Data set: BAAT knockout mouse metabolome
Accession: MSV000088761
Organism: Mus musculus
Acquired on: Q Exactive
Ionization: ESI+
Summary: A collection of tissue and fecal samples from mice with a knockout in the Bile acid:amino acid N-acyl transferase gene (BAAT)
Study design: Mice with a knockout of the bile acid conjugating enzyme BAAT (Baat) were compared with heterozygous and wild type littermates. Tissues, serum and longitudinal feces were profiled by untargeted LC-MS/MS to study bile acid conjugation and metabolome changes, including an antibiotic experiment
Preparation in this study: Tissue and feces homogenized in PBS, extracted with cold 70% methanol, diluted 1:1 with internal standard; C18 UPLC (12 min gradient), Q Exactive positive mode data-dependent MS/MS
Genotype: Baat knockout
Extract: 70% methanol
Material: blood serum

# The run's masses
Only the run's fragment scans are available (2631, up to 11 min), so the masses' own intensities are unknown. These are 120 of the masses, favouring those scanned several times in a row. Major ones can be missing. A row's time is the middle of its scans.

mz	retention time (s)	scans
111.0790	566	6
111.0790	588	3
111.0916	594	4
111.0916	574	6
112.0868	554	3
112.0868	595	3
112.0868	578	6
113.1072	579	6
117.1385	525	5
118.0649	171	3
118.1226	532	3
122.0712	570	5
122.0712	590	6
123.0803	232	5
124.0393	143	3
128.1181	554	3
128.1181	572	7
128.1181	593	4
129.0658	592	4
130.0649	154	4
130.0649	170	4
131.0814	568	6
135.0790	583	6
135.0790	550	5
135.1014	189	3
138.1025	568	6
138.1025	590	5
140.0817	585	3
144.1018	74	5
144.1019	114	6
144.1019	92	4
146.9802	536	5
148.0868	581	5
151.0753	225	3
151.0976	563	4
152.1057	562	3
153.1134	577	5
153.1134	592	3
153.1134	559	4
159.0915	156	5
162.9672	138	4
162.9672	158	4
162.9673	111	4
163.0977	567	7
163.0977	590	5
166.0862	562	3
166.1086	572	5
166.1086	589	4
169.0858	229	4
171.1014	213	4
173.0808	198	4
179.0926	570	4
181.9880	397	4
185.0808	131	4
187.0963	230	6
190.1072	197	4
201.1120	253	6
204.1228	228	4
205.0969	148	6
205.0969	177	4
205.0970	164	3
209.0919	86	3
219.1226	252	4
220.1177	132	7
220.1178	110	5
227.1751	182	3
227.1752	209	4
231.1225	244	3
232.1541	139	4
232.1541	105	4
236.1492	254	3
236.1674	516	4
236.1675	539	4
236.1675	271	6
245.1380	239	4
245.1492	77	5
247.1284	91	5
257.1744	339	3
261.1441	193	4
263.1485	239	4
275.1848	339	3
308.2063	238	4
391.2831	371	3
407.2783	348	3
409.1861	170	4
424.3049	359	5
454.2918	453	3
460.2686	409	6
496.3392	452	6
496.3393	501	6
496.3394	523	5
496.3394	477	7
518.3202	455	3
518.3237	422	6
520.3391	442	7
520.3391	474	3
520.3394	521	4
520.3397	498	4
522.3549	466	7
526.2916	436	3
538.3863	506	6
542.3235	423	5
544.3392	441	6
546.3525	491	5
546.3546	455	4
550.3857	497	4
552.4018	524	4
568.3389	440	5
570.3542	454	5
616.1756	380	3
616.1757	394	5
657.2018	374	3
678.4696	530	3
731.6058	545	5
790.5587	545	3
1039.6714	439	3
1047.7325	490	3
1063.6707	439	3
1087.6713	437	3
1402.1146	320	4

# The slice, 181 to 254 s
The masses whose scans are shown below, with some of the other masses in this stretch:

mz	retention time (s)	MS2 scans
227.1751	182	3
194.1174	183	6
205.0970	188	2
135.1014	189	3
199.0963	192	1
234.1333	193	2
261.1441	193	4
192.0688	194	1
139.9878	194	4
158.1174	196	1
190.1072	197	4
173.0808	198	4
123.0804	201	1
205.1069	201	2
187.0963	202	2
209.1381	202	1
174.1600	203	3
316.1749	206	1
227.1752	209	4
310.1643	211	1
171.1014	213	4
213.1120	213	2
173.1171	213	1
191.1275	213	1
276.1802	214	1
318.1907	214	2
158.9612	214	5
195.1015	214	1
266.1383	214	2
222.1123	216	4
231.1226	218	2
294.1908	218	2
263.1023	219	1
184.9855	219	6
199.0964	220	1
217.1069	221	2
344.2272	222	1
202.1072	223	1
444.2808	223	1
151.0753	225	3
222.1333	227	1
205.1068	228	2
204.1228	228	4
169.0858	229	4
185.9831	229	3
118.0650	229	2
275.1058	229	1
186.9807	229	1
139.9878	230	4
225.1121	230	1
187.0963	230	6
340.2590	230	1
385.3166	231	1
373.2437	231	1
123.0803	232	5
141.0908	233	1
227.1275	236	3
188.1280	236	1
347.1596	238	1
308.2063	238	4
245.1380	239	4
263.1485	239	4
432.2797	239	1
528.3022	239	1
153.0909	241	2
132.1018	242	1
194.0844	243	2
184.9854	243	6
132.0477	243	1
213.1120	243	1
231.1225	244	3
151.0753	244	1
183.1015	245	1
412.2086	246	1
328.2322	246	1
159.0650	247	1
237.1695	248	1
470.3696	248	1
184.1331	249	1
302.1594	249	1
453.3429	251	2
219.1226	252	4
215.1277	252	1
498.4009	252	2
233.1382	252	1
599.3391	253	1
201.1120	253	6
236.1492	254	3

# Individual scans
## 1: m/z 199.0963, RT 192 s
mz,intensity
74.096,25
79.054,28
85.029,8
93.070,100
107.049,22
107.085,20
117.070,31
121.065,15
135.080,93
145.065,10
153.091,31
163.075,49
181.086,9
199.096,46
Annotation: C10H15O4+; most likely C10H14O4 as [M+H]+. No structure assigned.
Peak assignments: 79.054: C6H7+; 85.029: C4H5O2+; 93.070: C7H9+; 107.049: C7H7O+; 107.085: C8H11+; 117.070: C9H9+; 121.065: C8H9O+; 135.080: C9H11O+; 145.065: C10H9O+; 153.091: C9H13O2+; 163.075: C10H11O2+; 181.086: C10H13O3+; 199.096: C10H15O4+ (precursor)

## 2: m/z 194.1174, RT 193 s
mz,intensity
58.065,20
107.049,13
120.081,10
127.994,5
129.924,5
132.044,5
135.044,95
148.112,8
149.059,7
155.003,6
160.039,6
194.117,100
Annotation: [M]+ of C11H16NO2; best candidate, uncertain: (4-carboxyphenyl)methyl-trimethylazanium, C[N+](C)(C)Cc1ccc(C(=O)O)cc1.
Structure candidates for C11H16NO2 [M]+, most likely first: (4-carboxyphenyl)methyl-trimethylazanium, C[N+](C)(C)Cc1ccc(C(=O)O)cc1 (0.55); (3-carboxyphenyl)methyl-trimethylazanium, C[N+](C)(C)Cc1cccc(C(=O)O)c1 (0.06); other (0.39)
Peak assignments: 58.065: C3H8N+; 107.049: C7H7O+; 120.081: C8H10N+; 132.044: C8H6NO+; 135.044: C8H7O2+; 148.112: C10H14N+; 149.059: C9H9O2+; 194.117: C11H16NO2+ (precursor)

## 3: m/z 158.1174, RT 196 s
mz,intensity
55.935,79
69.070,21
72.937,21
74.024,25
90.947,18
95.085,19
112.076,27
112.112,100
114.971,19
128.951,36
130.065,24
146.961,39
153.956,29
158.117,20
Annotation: C8H16NO2+; most likely C8H15NO2 as [M+H]+. No structure assigned.

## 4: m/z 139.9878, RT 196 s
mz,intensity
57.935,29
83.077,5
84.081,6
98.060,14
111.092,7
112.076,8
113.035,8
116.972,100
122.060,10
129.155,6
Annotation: Reads as inorganic or metal-containing ion. This scan alone may not settle the call.

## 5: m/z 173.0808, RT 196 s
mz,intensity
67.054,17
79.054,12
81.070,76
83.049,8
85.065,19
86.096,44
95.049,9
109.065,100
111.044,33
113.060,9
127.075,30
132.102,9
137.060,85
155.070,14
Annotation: Neutral losses: H2O to 155.070, 2 H2O to 137.060, CH2O2 to 127.075, CH2O2 + H2O to 109.065. Low-mass fragments fit 155.070 C8H11O3+, 127.075 C7H11O2+, 113.060 C6H9O2+, 111.044 C6H7O2+, 109.065 C7H9O+, 95.049 C6H7O+, 85.065 C5H9O+, 83.049 C5H7O+, 81.070 C6H9+, 79.054 C6H7+, 67.054 C5H7+. Formula: undetermined. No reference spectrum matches.

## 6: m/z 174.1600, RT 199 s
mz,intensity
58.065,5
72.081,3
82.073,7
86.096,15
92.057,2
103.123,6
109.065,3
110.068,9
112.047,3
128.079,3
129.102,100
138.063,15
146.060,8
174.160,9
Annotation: Ion formula probably C8H20N3O+.
Peak assignments: 58.065: C3H8N+; 86.096: C5H12N+; 103.123: C5H15N2+; 129.102: C6H13N2O+; 174.160: C8H20N3O+ (precursor)

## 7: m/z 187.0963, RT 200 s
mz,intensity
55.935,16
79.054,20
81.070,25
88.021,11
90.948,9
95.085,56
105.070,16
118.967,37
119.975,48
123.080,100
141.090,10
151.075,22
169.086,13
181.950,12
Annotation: C9H15O4+; most likely C9H14O4 as [M+H]+. No structure assigned.
Peak assignments: 79.054: C6H7+; 81.070: C6H9+; 95.085: C7H11+; 105.070: C8H9+; 123.080: C8H11O+; 141.090: C8H13O2+; 151.075: C9H11O2+; 169.086: C9H13O3+

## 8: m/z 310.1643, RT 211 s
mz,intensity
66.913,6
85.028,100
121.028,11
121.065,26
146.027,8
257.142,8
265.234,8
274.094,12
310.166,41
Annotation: Ion formula probably C16H24NO5+.
Peak assignments: 85.028: C4H5O2+; 121.028: C7H5O2+; 121.065: C8H9O+; 310.166: C16H24NO5+ (precursor)

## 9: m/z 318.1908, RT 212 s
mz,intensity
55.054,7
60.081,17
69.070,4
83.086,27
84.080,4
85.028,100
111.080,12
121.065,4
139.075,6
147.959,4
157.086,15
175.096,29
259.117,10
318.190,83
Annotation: A weak lead: CAR 8:1;O2, C15H27NO6, [M+H]+.
Peak assignments: 55.054: C4H7+; 60.081: C3H10N+; 69.070: C5H9+; 83.086: C6H11+; 84.080: C5H10N+; 85.028: C4H5O2+; 111.080: C7H11O+; 121.065: C8H9O+; 139.075: C8H11O2+; 157.086: C8H13O3+; 175.096: C8H15O4+; 259.117: C12H19O6+; 318.190: C15H28NO6+ (precursor)

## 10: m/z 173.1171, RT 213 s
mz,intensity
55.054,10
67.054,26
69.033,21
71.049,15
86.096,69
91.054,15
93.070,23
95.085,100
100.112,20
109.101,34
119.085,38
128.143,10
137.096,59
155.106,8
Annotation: Neutral losses: 2 H2O to 137.096, 3 H2O to 119.085, CH2O2 + H2O to 109.101. Low-mass fragments fit 109.101 C8H13+, 100.112 C6H14N+, 95.085 C7H11+, 71.049 C4H7O+, 69.033 C4H5O+, 67.054 C5H7+, 55.054 C4H7+. Formula: undetermined. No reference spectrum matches.

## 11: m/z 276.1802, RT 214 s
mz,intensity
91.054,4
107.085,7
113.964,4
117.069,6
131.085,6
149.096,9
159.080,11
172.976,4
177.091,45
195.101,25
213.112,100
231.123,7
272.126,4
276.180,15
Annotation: C13H26NO5+; most likely C13H22O5 as [M+NH4]+. No structure assigned.
Peak assignments: 91.054: C7H7+; 107.085: C8H11+; 117.069: C9H9+; 131.085: C10H11+; 149.096: C10H13O+; 159.080: C11H11O+; 177.091: C11H13O2+; 195.101: C11H15O3+; 213.112: C11H17O4+; 231.123: C11H19O5+; 276.180: C13H26NO5+ (precursor)

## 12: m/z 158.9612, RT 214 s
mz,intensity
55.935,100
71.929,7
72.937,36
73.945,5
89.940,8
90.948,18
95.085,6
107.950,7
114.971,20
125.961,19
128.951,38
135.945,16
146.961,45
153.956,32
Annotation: Reads as inorganic or metal-containing ion.

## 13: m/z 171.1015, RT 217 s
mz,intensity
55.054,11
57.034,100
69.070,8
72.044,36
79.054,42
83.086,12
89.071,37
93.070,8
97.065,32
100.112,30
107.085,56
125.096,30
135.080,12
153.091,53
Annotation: C9H15O3+; most likely C9H14O3 as [M+H]+. No structure assigned.
Structure candidates for C9H14O3 [M+H]+, most likely first: 5-(3-oxopentyl)oxolan-2-one, CCC(=O)CCC1CCC(=O)O1 (0.20); other (0.80)
Peak assignments: 55.054: C4H7+; 57.034: C3H5O+; 69.070: C5H9+; 79.054: C6H7+; 83.086: C6H11+; 93.070: C7H9+; 97.065: C6H9O+; 107.085: C8H11+; 125.096: C8H13O+; 135.080: C9H11O+; 153.091: C9H13O2+

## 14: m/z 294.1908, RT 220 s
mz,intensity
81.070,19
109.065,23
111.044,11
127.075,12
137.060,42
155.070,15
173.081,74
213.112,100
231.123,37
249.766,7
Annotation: C13H28NO6+; most likely C13H24O6 as [M+NH4]+. No structure assigned.
Peak assignments: 81.070: C6H9+; 109.065: C7H9O+; 111.044: C6H7O2+; 127.075: C7H11O2+; 137.060: C8H9O2+; 155.070: C8H11O3+; 213.112: C11H17O4+; 231.123: C11H19O5+

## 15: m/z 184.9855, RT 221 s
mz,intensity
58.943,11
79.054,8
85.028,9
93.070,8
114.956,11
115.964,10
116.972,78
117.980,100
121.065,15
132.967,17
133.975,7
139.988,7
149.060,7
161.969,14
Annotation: Reads as inorganic or metal-containing ion.

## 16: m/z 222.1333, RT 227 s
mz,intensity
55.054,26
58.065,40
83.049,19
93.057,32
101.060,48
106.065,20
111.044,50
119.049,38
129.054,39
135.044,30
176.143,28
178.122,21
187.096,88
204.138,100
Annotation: The ion is C9H20NO5+.
Peak assignments: 55.054: C4H7+; 83.049: C5H7O+; 101.060: C5H9O2+; 111.044: C6H7O2+; 119.049: C8H7O+; 129.054: C6H9O3+; 187.096: C9H15O4+

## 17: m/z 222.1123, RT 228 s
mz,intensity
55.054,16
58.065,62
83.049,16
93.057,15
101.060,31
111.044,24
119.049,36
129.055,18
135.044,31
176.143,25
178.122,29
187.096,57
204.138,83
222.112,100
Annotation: Ion formula probably C12H16NO3+.
Peak assignments: 55.054: C4H7+; 58.065: C3H8N+; 83.049: C5H7O+; 93.057: C6H7N+•; 101.060: C5H9O2+; 111.044: C6H7O2+; 119.049: C8H7O+; 129.055: C6H9O3+; 135.044: C8H7O2+; 178.122: C11H16NO+; 222.112: C12H16NO3+ (precursor)

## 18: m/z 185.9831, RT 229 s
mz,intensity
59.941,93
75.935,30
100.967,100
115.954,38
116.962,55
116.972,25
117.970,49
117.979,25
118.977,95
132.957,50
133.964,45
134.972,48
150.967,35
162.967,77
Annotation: Reads as inorganic or metal-containing ion.

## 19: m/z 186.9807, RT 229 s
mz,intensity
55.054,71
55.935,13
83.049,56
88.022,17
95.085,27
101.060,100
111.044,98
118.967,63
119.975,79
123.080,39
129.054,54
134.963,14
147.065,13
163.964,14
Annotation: Reads as inorganic or metal-containing ion. This scan alone may not settle the call.

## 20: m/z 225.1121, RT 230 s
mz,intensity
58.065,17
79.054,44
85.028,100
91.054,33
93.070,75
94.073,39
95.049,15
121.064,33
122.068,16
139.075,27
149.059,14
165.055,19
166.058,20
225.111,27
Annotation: C12H17O4+; most likely C12H16O4 as [M+H]+. No structure assigned.
Peak assignments: 79.054: C6H7+; 85.028: C4H5O2+; 91.054: C7H7+; 93.070: C7H9+; 95.049: C6H7O+; 121.064: C8H9O+; 139.075: C8H11O2+; 149.059: C9H9O2+; 165.055: C9H9O3+; 225.111: C12H17O4+ (precursor)

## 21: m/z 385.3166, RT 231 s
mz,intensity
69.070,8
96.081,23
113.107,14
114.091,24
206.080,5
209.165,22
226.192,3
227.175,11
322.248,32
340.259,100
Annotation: Neutral losses: C2H7N to 340.259. Ranked ion formulas (unconfirmed): C20H41N4O3+ 0.70. Top candidate: [M+H]+ of C20H40N4O3. If C20H41N4O3+: assigned ions: 340.259 C18H34N3O3+, 322.248 C18H32N3O2+, 227.175 C12H23N2O2+, 209.165 C12H21N2O+, 206.080 C11H12NO3+, 114.091 C6H12NO+, 113.107 C6H13N2+, 96.081 C6H10N+, 69.070 C5H9+. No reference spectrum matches.

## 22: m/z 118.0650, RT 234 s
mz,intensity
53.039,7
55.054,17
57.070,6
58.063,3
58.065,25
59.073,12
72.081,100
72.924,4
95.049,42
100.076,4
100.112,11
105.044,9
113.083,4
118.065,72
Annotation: The ion is C8H8N+.

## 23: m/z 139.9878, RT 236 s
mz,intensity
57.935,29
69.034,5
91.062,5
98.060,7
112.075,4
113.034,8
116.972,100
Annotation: Reads as inorganic or metal-containing ion. This scan alone may not settle the call.

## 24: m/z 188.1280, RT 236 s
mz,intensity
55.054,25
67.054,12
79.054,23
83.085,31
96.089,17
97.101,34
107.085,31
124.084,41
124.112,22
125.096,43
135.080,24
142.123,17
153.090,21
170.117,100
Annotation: [M+H]+ of C9H17NO3; best candidate, uncertain: 9-amino-9-oxononanoic acid, NC(=O)CCCCCCCC(=O)O. Class: Fatty Acyls.
Structure candidates for C9H17NO3 [M+H]+, most likely first: 9-amino-9-oxononanoic acid, NC(=O)CCCCCCCC(=O)O (0.63); other (0.37)
Peak assignments: 55.054: C4H7+; 67.054: C5H7+; 79.054: C6H7+; 83.085: C6H11+; 97.101: C7H13+; 107.085: C8H11+; 124.112: C8H14N+; 125.096: C8H13O+; 135.080: C9H11O+; 142.123: C8H16NO+; 153.090: C9H13O2+; 170.117: C9H16NO2+

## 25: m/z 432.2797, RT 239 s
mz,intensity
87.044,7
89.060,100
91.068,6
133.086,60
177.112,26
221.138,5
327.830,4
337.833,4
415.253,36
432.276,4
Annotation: Likely Nonaethylene glycol, OCCOCCOCCOCCOCCOCCOCCOCCOCCO (C18H38O10, [M+NH4]+). Class: Organooxygen compounds.
Structure candidates for C18H38O10 [M+NH4]+, most likely first: Nonaethylene glycol, OCCOCCOCCOCCOCCOCCOCCOCCOCCO (0.88); other (0.12)
Peak assignments: 87.044: C4H7O2+; 89.060: C4H9O2+ (piece *CCOCCO); 133.086: C6H13O3+ (piece *CCOCCOCCO); 177.112: C8H17O4+ (piece *CCOCCOCCOCCO); 221.138: C10H21O5+ (piece *CCOCCOCCOCCOCCO); 415.253: C18H39O10+; 432.276: C18H42NO10+ (precursor)

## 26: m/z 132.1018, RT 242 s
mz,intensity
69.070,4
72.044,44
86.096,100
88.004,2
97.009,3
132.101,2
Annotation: [M+H]+ of C6H13NO2; a weak lead is Leucine, CC(C)CC(N)C(=O)O or something close to it. Class: Carboxylic acids and derivatives.
Peak assignments: 72.044: C3H6NO+; 86.096: C5H12N+; 132.101: C6H14NO2+ (precursor)

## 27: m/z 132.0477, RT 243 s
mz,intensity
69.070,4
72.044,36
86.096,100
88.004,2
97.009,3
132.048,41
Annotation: Low-mass fragments fit 72.044 C3H6NO+. Formula: undetermined. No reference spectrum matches.

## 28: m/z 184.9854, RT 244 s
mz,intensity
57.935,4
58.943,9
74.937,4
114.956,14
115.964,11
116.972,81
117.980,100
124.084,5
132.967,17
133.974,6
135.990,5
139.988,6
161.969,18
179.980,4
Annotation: Reads as inorganic or metal-containing ion.

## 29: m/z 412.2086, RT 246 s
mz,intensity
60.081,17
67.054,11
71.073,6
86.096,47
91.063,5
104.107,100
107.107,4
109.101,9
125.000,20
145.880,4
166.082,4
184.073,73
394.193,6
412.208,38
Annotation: A weak lead: LPC 9:1;O, C17H34NO8P, [M+H]+.
Peak assignments: 60.081: C3H10N+; 67.054: C5H7+; 86.096: C5H12N+; 104.107: C5H14NO+; 109.101: C8H13+; 125.000: C2H6O4P+; 184.073: C5H15NO4P+; 412.208: C17H35NO8P+ (precursor)

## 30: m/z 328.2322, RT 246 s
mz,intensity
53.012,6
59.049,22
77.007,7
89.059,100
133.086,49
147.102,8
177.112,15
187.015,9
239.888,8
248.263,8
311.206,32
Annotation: [M+NH4]+ of C14H30O7; best candidate, uncertain: COCCOCCOCCOCCOCCOCCOC. Class: Organooxygen compounds.
Structure candidates for C14H30O7 [M+NH4]+, most likely first: COCCOCCOCCOCCOCCOCCOC (0.58); other (0.42)
Peak assignments: 59.049: C3H7O+; 89.059: C4H9O2+; 133.086: C6H13O3+; 147.102: C7H15O3+; 177.112: C8H17O4+; 311.206: C14H31O7+

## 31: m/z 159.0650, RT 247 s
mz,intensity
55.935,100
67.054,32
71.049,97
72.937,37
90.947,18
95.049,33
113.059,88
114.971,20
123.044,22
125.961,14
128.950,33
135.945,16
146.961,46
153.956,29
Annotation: C7H11O4+; most likely C7H10O4 as [M+H]+. No structure assigned. Some main peaks are unassigned, so the spectrum may be mixed.

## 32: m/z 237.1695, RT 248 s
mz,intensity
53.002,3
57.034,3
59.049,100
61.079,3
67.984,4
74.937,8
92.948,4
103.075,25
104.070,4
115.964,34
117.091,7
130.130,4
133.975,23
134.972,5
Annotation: C11H25O5+; most likely C11H24O5 as [M+H]+. No structure assigned. Class: Organooxygen compounds. This scan alone may not settle the call.
Peak assignments: 59.049: C3H7O+; 103.075: C5H11O2+; 117.091: C6H13O2+

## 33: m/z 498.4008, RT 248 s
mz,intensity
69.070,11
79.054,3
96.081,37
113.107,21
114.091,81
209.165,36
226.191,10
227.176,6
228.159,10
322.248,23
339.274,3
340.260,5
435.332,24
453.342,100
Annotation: Neutral losses: C2H7N to 453.342. Low-mass fragments fit 114.091 C6H12NO+, 113.107 C6H13N2+, 96.081 C6H10N+, 69.070 C5H9+. Ranked ion formulas (unconfirmed): C26H52N5O4+ 0.40. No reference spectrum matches.

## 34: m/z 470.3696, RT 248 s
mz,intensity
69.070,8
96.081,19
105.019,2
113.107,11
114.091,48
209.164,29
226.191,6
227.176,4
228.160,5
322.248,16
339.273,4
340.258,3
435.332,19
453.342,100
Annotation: [M+NH4]+ of C24H44N4O4; best candidate, uncertain: O=C1CCCCCNC(=O)CCCCCNC(=O)CCCCCNC(=O)CCCCCN1. Class: Lactams.
Structure candidates for C24H44N4O4 [M+NH4]+, most likely first: O=C1CCCCCNC(=O)CCCCCNC(=O)CCCCCNC(=O)CCCCCN1 (0.62); other (0.38)
Peak assignments: 69.070: C5H9+; 96.081: C6H10N+; 113.107: C6H13N2+; 114.091: C6H12NO+; 209.164: C12H21N2O+; 226.191: C12H24N3O+; 228.160: C12H22NO3+; 322.248: C18H32N3O2+; 435.332: C24H43N4O3+; 453.342: C24H45N4O4+

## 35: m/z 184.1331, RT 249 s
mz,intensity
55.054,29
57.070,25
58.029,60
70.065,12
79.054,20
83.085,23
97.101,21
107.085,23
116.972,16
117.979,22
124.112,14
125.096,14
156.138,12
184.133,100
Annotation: Likely 9-(methylamino)-9-oxononanoic acid, CNC(=O)CCCCCCCC(=O)O (C10H19NO3, [M+H-H2O]+).
Structure candidates for C10H19NO3 [M+H-H2O]+, most likely first: 9-(methylamino)-9-oxononanoic acid, CNC(=O)CCCCCCCC(=O)O (0.72); other (0.28)
Peak assignments: 55.054: C4H7+; 57.070: C4H9+; 58.029: C2H4NO+; 70.065: C4H8N+; 79.054: C6H7+; 83.085: C6H11+; 97.101: C7H13+; 107.085: C8H11+; 124.112: C8H14N+; 125.096: C8H13O+; 156.138: C9H18NO+; 184.133: C10H18NO2+ (precursor)

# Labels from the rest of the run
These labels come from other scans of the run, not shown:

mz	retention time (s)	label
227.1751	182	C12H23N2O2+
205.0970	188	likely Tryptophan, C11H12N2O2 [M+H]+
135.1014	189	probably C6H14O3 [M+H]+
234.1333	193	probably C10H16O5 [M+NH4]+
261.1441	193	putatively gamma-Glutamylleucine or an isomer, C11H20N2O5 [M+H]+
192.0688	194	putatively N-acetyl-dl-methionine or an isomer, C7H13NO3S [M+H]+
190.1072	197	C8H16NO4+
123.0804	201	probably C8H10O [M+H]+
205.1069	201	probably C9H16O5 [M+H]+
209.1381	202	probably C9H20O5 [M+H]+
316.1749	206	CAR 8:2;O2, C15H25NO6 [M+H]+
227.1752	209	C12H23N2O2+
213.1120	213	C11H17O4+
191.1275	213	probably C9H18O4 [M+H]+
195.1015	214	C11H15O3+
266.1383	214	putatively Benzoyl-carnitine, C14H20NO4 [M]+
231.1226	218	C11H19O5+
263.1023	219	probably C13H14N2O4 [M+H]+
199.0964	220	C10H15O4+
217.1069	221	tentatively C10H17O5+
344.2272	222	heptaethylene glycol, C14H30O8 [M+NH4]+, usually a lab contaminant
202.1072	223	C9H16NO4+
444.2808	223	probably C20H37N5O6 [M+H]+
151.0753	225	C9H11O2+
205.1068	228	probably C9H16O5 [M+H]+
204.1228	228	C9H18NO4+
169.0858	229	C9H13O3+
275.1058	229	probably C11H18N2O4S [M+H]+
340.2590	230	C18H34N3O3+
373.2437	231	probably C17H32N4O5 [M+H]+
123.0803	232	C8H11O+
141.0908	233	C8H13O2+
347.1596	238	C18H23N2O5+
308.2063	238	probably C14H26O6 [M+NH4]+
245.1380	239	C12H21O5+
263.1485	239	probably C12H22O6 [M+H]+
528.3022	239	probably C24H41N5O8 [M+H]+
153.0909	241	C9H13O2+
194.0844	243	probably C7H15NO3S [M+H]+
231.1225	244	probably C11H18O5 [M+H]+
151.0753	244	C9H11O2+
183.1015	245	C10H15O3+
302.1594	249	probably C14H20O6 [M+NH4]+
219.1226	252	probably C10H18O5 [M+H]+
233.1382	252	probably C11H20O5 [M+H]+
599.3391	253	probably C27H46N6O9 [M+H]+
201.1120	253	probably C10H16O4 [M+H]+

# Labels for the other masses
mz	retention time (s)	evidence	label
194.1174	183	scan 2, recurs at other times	tentatively (4-carboxyphenyl)methyl-trimethylazanium, C11H16NO2 [M]+, usually a lab contaminant (perhaps background, or a peak's tail)
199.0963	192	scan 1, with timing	probably [M+H-H2O]+ of the molecule that gives 234.1333 (C10H16O5)
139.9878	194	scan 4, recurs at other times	probably an inorganic or metal-containing ion (perhaps background, or a peak's tail)
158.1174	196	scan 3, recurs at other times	probably C8H15NO2 [M+H]+ (perhaps background, or a peak's tail)
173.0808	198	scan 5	not assigned
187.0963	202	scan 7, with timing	probably [M+H-H2O]+ of the molecule that gives 205.1069 (C9H16O5)
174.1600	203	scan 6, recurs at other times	tentatively C8H20N3O+ (perhaps background, or a peak's tail)
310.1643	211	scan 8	tentatively C16H24NO5+
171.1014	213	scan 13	probably C9H14O3 [M+H]+
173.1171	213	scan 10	not assigned
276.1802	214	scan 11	probably C13H22O5 [M+NH4]+
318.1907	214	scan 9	tentatively CAR 8:1;O2, C15H27NO6 [M+H]+
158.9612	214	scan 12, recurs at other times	probably an inorganic or metal-containing ion (perhaps background, or a peak's tail)
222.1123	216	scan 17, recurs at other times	tentatively C12H16NO3+ (perhaps background, or a peak's tail)
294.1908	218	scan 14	probably C13H24O6 [M+NH4]+
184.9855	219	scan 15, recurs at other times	probably an inorganic or metal-containing ion (perhaps background, or a peak's tail)
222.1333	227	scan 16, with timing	probably [M+NH4]+ of the molecule that gives 205.1068 (C9H16O5)
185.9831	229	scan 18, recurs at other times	probably an inorganic or metal-containing ion (perhaps background, or a peak's tail)
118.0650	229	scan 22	probably C8H8N+
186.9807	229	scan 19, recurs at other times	probably an inorganic or metal-containing ion (perhaps background, or a peak's tail)
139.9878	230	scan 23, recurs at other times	probably an inorganic or metal-containing ion (perhaps background, or a peak's tail)
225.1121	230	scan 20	probably C12H16O4 [M+H]+
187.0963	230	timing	probably [M+H-H2O]+ of the molecule that gives 205.1068 (C9H16O5)
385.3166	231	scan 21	not assigned
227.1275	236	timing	probably [M+H-2H2O]+ of the molecule that gives 263.1485 (C12H22O6)
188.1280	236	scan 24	tentatively 9-amino-9-oxononanoic acid, C9H17NO3 [M+H]+
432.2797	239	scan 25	likely Nonaethylene glycol, C18H38O10 [M+NH4]+, usually a lab contaminant
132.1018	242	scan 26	tentatively Leucine or an isomer, C6H13NO2 [M+H]+
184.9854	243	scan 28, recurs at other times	probably an inorganic or metal-containing ion (perhaps background, or a peak's tail)
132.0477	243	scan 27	not assigned
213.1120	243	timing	probably [M+H-H2O]+ of the molecule that gives 231.1225 (C11H18O5)
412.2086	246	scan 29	tentatively LPC 9:1;O, C17H34NO8P [M+H]+
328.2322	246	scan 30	tentatively COCCOCCOCCOCCOCCOCCOC, C14H30O7 [M+NH4]+, usually a lab contaminant
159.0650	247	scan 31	probably C7H10O4 [M+H]+ (the spectrum may be mixed)
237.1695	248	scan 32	probably C11H24O5 [M+H]+
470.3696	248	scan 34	tentatively O=C1CCCCCNC(=O)CCCCCNC(=O)CCCCCNC(=O)CCCCCN1, C24H44N4O4 [M+NH4]+, usually a lab contaminant
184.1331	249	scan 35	likely 9-(methylamino)-9-oxononanoic acid, C10H19NO3 [M+H-H2O]+
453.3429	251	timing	probably [M+H]+ of the molecule that gives 470.3696 (tentatively O=C1CCCCCNC(=O)CCCCCNC(=O)CCCCCNC(=O)CCCCCN1), usually a lab contaminant
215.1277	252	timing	probably [M+H-H2O]+ of the molecule that gives 233.1382 (C11H20O5)
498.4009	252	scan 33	not assigned
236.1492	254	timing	probably [M+NH4]+ of the molecule that gives 219.1226 (C10H18O5)

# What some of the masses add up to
- At 193 s, 2 masses probably come from one molecule, C10H16O5: 234.1333 [M+NH4]+ and 199.0963 [M+H-H2O]+.
- At 201 s, 2 masses probably come from one molecule, C9H16O5: 205.1069 [M+H]+ and 187.0963 [M+H-H2O]+.
- At 228 s, 3 masses probably come from one molecule, C9H16O5: 205.1068 [M+H]+, 222.1333 [M+NH4]+ and 187.0963 [M+H-H2O]+.
- At 239 s, 2 masses probably come from one molecule, C12H22O6: 263.1485 [M+H]+ and 227.1275 [M+H-2H2O]+.
- At 244 s, 2 masses probably come from one molecule, C11H18O5: 231.1225 [M+H]+ and 213.1120 [M+H-H2O]+.
- At 248 s, 2 masses probably come from one molecule, tentatively O=C1CCCCCNC(=O)CCCCCNC(=O)CCCCCNC(=O)CCCCCN1 (C24H44N4O4), usually a lab contaminant: 470.3696 [M+NH4]+ and 453.3429 [M+H]+.
- At 252 s, 2 masses probably come from one molecule, C10H18O5: 219.1226 [M+H]+ and 236.1492 [M+NH4]+.
- At 252 s, 2 masses probably come from one molecule, C11H20O5: 233.1382 [M+H]+ and 215.1277 [M+H-H2O]+.